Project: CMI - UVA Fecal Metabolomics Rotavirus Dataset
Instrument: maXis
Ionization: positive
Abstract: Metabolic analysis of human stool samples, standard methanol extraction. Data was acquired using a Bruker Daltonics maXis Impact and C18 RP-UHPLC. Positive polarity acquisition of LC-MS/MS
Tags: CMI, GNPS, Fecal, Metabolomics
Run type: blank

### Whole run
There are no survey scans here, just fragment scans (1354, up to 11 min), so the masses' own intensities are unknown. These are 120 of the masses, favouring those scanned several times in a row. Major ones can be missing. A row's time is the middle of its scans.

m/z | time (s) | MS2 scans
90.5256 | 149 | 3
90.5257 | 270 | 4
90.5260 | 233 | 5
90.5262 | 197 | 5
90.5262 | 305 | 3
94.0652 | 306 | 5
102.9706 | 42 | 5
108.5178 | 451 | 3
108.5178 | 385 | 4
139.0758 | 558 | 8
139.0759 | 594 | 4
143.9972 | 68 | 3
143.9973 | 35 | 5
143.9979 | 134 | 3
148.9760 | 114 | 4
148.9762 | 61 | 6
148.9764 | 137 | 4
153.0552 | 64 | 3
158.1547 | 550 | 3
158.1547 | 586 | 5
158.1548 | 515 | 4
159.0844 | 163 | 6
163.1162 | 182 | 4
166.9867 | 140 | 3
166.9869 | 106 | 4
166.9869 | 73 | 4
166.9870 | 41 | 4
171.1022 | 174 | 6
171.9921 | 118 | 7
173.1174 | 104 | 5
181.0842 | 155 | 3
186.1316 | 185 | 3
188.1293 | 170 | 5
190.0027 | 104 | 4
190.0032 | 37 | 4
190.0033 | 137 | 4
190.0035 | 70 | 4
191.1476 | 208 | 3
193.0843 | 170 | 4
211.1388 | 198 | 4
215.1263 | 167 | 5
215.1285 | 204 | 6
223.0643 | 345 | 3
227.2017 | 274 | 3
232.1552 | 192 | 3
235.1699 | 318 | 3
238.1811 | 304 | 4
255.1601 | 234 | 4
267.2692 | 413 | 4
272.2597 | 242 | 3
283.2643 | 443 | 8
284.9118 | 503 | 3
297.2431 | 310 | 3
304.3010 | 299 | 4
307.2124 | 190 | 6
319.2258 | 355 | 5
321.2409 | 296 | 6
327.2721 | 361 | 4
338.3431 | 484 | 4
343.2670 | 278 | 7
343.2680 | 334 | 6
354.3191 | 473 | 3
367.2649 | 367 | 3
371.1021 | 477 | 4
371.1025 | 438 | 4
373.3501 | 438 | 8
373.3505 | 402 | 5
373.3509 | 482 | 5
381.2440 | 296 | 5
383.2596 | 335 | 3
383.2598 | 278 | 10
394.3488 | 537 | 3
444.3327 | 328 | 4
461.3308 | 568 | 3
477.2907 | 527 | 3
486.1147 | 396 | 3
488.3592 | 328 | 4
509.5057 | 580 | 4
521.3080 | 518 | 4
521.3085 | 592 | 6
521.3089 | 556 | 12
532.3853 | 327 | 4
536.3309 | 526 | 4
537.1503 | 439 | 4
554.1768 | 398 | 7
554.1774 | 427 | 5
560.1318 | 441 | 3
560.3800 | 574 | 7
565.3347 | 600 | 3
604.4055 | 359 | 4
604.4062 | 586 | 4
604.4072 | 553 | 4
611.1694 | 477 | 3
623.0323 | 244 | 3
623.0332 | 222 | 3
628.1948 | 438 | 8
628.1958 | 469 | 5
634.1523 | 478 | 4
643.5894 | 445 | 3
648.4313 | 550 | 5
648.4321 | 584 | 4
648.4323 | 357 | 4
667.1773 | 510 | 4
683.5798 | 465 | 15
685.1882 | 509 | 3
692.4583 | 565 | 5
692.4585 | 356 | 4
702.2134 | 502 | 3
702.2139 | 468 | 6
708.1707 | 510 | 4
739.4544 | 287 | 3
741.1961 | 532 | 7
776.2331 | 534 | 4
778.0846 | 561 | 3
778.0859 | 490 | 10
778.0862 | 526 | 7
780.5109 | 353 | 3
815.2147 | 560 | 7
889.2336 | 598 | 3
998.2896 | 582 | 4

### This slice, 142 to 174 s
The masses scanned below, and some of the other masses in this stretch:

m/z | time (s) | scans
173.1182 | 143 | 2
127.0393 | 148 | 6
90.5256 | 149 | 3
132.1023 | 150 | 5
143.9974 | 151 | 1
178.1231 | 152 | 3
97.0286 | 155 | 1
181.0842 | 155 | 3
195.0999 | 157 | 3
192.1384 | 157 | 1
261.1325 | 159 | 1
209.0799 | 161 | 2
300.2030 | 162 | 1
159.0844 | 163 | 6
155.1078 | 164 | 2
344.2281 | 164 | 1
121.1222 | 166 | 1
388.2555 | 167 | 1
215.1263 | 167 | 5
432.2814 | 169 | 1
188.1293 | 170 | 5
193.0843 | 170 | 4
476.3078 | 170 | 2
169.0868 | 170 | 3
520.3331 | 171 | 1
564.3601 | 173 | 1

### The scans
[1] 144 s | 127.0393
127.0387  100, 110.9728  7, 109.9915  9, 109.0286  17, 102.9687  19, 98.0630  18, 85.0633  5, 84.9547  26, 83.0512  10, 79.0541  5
Tentative composition C6H7O3+.

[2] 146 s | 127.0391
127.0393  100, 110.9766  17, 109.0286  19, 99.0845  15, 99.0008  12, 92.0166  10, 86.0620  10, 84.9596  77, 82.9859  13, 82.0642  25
Tentative composition C6H7O3+. This scan alone may not settle the call.

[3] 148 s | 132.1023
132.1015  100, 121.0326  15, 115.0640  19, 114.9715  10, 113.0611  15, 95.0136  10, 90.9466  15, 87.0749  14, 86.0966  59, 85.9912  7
Likely formula C6H13NO2 ([M+H]+, ion C6H14NO2+).

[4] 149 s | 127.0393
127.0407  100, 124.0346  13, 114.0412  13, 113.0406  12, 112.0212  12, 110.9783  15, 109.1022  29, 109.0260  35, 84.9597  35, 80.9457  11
Tentative composition C6H7O3+.

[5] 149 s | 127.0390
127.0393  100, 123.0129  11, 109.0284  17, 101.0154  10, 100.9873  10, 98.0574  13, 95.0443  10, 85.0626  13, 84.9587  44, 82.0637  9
Tentative composition C6H7O3+. This scan alone may not settle the call.

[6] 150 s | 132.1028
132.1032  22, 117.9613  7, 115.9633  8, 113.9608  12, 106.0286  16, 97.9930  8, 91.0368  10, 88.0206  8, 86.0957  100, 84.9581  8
Likely formula C6H13NO2 ([M+H]+, ion C6H14NO2+). This scan alone may not settle the call. (p = 0.81).
Assigned peaks: 86.0957 C5H12N+ loss of CH2O2; 132.1032 precursor

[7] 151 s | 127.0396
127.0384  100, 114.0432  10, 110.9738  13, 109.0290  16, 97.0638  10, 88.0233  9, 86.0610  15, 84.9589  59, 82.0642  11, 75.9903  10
Tentative composition C6H7O3+. This scan alone may not settle the call.

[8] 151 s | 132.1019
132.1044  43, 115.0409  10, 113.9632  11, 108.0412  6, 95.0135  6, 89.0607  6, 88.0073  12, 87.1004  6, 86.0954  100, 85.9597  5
The ion is C6H14NO2+.

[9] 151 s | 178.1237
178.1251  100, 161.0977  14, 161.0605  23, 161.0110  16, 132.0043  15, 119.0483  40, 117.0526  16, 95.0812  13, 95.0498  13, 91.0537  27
Mass differences fit NH3 to 161.0977. By mass alone: 95.0498 C6H7O+, 91.0537 C7H7+. Often a marker: 91.0537 (benzyl or tropylium); isomers are possible.

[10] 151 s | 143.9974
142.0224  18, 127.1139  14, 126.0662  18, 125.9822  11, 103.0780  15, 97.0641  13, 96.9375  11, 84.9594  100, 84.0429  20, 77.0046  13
Likely inorganic or metal-containing ion. This scan alone may not settle the call. (p = 0.77)

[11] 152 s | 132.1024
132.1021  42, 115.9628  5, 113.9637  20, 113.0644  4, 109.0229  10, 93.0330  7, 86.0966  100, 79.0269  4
Likely formula C6H13NO2 ([M+H]+, ion C6H14NO2+). This scan alone may not settle the call. (p = 0.81).
Assigned peaks: 86.0966 C5H12N+ loss of CH2O2; 132.1021 precursor

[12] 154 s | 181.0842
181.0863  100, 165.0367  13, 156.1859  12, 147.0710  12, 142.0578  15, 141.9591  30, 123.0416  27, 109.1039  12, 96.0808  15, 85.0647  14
Unknown.

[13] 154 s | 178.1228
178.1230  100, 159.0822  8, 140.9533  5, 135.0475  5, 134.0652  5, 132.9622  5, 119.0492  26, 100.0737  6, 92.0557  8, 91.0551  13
Tentative composition C11H16NO+.

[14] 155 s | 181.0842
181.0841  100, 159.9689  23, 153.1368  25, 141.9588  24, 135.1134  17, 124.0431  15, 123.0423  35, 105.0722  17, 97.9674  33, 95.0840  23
Tentative composition C8H14NaO3+. Some main peaks are unassigned, so the spectrum may be mixed.

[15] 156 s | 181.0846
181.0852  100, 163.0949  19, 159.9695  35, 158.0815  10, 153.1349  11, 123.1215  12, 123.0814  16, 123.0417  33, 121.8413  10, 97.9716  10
Tentative composition C8H14NaO3+. Another ion of the same compound would help confirm this.

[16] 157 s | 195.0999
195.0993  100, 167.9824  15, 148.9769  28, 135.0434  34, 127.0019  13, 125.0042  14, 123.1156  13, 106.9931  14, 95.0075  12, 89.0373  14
Tentative composition C9H16NaO3+. Another ion of the same compound would help confirm this.

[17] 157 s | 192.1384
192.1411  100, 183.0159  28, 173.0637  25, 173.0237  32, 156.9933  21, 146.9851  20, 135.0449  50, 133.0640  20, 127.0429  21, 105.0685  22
Mass differences fit C3H9N to 133.0640.

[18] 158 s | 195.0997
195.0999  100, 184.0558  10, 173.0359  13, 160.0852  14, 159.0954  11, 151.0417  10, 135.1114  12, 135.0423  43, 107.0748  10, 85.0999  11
Tentative composition C9H16NaO3+.

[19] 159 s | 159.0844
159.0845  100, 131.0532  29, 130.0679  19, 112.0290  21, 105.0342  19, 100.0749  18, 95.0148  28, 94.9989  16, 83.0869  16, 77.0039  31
The ion is C8H15OS+. This scan alone may not settle the call. Some main peaks are unassigned, so the spectrum may be mixed.

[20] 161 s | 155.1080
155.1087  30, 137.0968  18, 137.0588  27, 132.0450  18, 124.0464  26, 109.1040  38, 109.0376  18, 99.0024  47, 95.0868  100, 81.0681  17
Tentative composition C9H15O2+. This scan alone may not settle the call.

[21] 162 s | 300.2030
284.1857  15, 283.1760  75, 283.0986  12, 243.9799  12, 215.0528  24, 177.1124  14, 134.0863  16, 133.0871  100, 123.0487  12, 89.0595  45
Tentatively Hexaethylene glycol, OCCOCCOCCOCCOCCOCCO (C12H26O7, [M+NH4]+). (p = 0.60).
Assigned peaks: 89.0595 C4H9O2+; 133.0871 C6H13O3+; 283.1760 C12H27O7+ loss of NH3
Ranked candidates for C12H26O7 [M+NH4]+: Hexaethylene glycol, OCCOCCOCCOCCOCCOCCO, p=60%; other, p=40%

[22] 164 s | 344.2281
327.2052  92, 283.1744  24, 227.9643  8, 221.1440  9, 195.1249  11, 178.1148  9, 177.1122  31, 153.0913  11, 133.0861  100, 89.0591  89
[M+NH4]+ of C14H30O8, probably heptaethylene glycol, OCCOCCOCCOCCOCCOCCOCCO. (p = 0.88).
Assigned peaks: 89.0591 C4H9O2+; 133.0861 C6H13O3+; 153.0913 C9H13O2+; 177.1122 C8H17O4+; 195.1249 C11H17NO2+•; 283.1744 C12H27O7+ loss of C2H7NO
Ranked candidates for C14H30O8 [M+NH4]+: heptaethylene glycol, OCCOCCOCCOCCOCCOCCOCCO, p=88%; other, p=12%

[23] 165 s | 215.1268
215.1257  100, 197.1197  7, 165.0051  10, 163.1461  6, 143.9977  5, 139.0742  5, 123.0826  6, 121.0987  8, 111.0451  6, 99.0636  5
By mass alone: 111.0451 C6H7O2+.

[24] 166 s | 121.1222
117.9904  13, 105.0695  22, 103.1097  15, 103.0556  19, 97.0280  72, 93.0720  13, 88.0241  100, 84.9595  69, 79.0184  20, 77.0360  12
Tentative composition C6H17O2+. Another ion of the same compound would help confirm this. Some main peaks are unassigned, so the spectrum may be mixed.

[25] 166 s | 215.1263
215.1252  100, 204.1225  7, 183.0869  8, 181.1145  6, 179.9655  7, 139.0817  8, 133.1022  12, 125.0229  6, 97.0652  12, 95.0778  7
By mass alone: 97.0652 C6H9O+.

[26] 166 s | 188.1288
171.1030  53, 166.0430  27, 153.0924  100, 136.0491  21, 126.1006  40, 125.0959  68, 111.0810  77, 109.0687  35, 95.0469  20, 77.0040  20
The ion is C9H18NO3+. Some main peaks are unassigned, so the spectrum may be mixed.

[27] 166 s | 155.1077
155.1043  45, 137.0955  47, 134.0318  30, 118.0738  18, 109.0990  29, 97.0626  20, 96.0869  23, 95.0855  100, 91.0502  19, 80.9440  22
The ion is C9H15O2+.

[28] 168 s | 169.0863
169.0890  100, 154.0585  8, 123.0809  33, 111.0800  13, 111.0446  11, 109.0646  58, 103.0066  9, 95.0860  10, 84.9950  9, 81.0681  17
Mass differences fit CH2O2 to 123.0809, C2H4O2 to 109.0646, C2H2O3 to 95.0860. Candidate ion formulas, none certain: C9H13O3+ 0.68. If right, neutral C9H12O3, [M+H]+. Under C9H13O3+: fragments: 123.0809 C8H11O+, 111.0800 C7H11O+, 111.0446 C6H7O2+, 109.0646 C7H9O+, 95.0860 C7H11+.

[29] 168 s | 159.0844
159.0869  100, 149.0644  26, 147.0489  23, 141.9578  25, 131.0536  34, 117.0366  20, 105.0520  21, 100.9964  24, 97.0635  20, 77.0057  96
Mass differences fit C2H4 to 131.0536, C3H6 to 117.0366, 3 H2O to 105.0520. Candidate ion formulas, none certain: C8H15OS+ 0.12.

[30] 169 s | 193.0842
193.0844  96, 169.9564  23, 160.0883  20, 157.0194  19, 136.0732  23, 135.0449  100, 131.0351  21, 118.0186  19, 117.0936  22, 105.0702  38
Not annotated.

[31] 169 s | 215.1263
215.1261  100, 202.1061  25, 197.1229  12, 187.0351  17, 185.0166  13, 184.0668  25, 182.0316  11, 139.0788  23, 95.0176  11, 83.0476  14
No confident match or formula.

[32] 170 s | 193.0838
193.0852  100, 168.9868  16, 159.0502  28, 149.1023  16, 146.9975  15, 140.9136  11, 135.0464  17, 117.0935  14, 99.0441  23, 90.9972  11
The ion is C9H14NaO3+. Another ion of the same compound would help confirm this.

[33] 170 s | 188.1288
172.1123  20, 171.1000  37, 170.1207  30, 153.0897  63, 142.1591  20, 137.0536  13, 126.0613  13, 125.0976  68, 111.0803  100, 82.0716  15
The ion is C9H18NO3+.

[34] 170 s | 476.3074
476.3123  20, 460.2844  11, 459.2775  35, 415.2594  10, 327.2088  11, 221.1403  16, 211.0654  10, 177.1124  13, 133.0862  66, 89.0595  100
[M+NH4]+ of C20H42O11, probably decaethylene glycol, OCCOCCOCCOCCOCCOCCOCCOCCOCCOCCO. (p = 0.85).
Assigned peaks: 89.0595 C4H9O2+; 133.0862 C6H13O3+; 177.1124 C8H17O4+; 221.1403 C13H19NO2+•; 476.3123 precursor
Ranked candidates for C20H42O11 [M+NH4]+: decaethylene glycol, OCCOCCOCCOCCOCCOCCOCCOCCOCCOCCO, p=85%; other, p=15%

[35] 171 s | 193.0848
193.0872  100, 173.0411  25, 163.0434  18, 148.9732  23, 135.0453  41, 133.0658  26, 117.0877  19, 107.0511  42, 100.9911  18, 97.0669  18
No confident match or formula.

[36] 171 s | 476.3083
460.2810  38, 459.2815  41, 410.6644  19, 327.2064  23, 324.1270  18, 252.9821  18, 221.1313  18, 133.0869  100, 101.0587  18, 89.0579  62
Tentative composition C20H46NO11+. Some main peaks are unassigned, so the spectrum may be mixed.

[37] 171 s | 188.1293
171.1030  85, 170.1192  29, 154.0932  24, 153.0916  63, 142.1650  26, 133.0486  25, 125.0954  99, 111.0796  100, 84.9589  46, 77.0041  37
The ion is C9H18NO3+.

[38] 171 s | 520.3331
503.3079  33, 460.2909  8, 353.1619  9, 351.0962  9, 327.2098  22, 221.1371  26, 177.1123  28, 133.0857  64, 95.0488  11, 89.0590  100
[M+NH4]+ of C22H46O12, probably undecaethylene glycol, OCCOCCOCCOCCOCCOCCOCCOCCOCCOCCOCCO. (p = 0.85). Class: Organooxygen compounds.
Assigned peaks: 89.0590 C4H9O2+; 95.0488 C6H7O+; 133.0857 C6H13O3+; 177.1123 C8H17O4+; 503.3079 C22H47O12+ loss of NH3
Ranked candidates for C22H46O12 [M+NH4]+: undecaethylene glycol, OCCOCCOCCOCCOCCOCCOCCOCCOCCOCCOCCO, p=85%; other, p=15%

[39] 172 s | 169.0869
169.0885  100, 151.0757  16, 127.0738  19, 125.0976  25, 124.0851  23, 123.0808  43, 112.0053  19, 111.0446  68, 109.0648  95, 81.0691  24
Mass differences fit H2O to 151.0757, CO2 to 125.0976, CH2O2 to 123.0808, C2H4O2 to 109.0648. By mass alone: 111.0446 C6H7O2+.

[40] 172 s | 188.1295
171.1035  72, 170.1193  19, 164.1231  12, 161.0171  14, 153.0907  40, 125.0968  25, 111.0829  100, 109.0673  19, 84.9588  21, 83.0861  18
Tentative composition C9H18NO3+. Some main peaks are unassigned, so the spectrum may be mixed.

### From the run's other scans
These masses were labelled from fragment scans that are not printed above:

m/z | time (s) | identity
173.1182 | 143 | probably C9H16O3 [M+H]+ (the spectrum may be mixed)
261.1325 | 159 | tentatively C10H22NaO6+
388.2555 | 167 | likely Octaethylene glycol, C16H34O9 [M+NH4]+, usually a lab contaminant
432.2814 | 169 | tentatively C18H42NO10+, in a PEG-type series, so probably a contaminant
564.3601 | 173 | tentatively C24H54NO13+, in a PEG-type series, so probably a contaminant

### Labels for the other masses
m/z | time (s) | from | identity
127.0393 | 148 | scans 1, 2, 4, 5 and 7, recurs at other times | tentatively C6H7O3+ (perhaps background, or a peak's tail)
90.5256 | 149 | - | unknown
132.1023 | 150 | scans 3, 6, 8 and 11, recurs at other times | probably C6H13NO2 [M+H]+ (perhaps background, or a peak's tail)
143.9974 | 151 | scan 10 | probably an inorganic or metal-containing ion
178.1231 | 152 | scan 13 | tentatively C11H16NO+
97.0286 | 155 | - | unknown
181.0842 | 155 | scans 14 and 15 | tentatively C8H14NaO3+ (the spectrum may be mixed)
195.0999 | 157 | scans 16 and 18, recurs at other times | tentatively C9H16NaO3+ (perhaps background, or a peak's tail)
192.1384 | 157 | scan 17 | unknown
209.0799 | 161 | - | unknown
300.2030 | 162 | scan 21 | tentatively Hexaethylene glycol, C12H26O7 [M+NH4]+, usually a lab contaminant
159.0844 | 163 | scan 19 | probably C8H15OS+ (the spectrum may be mixed)
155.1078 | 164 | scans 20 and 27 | tentatively C9H15O2+
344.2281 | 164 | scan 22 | likely heptaethylene glycol, C14H30O8 [M+NH4]+, usually a lab contaminant
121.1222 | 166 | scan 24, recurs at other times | tentatively C6H17O2+ (the spectrum may be mixed) (perhaps background, or a peak's tail)
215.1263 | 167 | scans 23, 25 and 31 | unknown
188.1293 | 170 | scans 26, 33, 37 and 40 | probably C9H18NO3+ (the spectrum may be mixed)
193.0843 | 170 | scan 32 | probably C9H14NaO3+
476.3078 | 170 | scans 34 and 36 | likely decaethylene glycol, C20H42O11 [M+NH4]+, usually a lab contaminant
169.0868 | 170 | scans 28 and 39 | unknown
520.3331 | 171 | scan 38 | likely undecaethylene glycol, C22H46O12 [M+NH4]+, usually a lab contaminant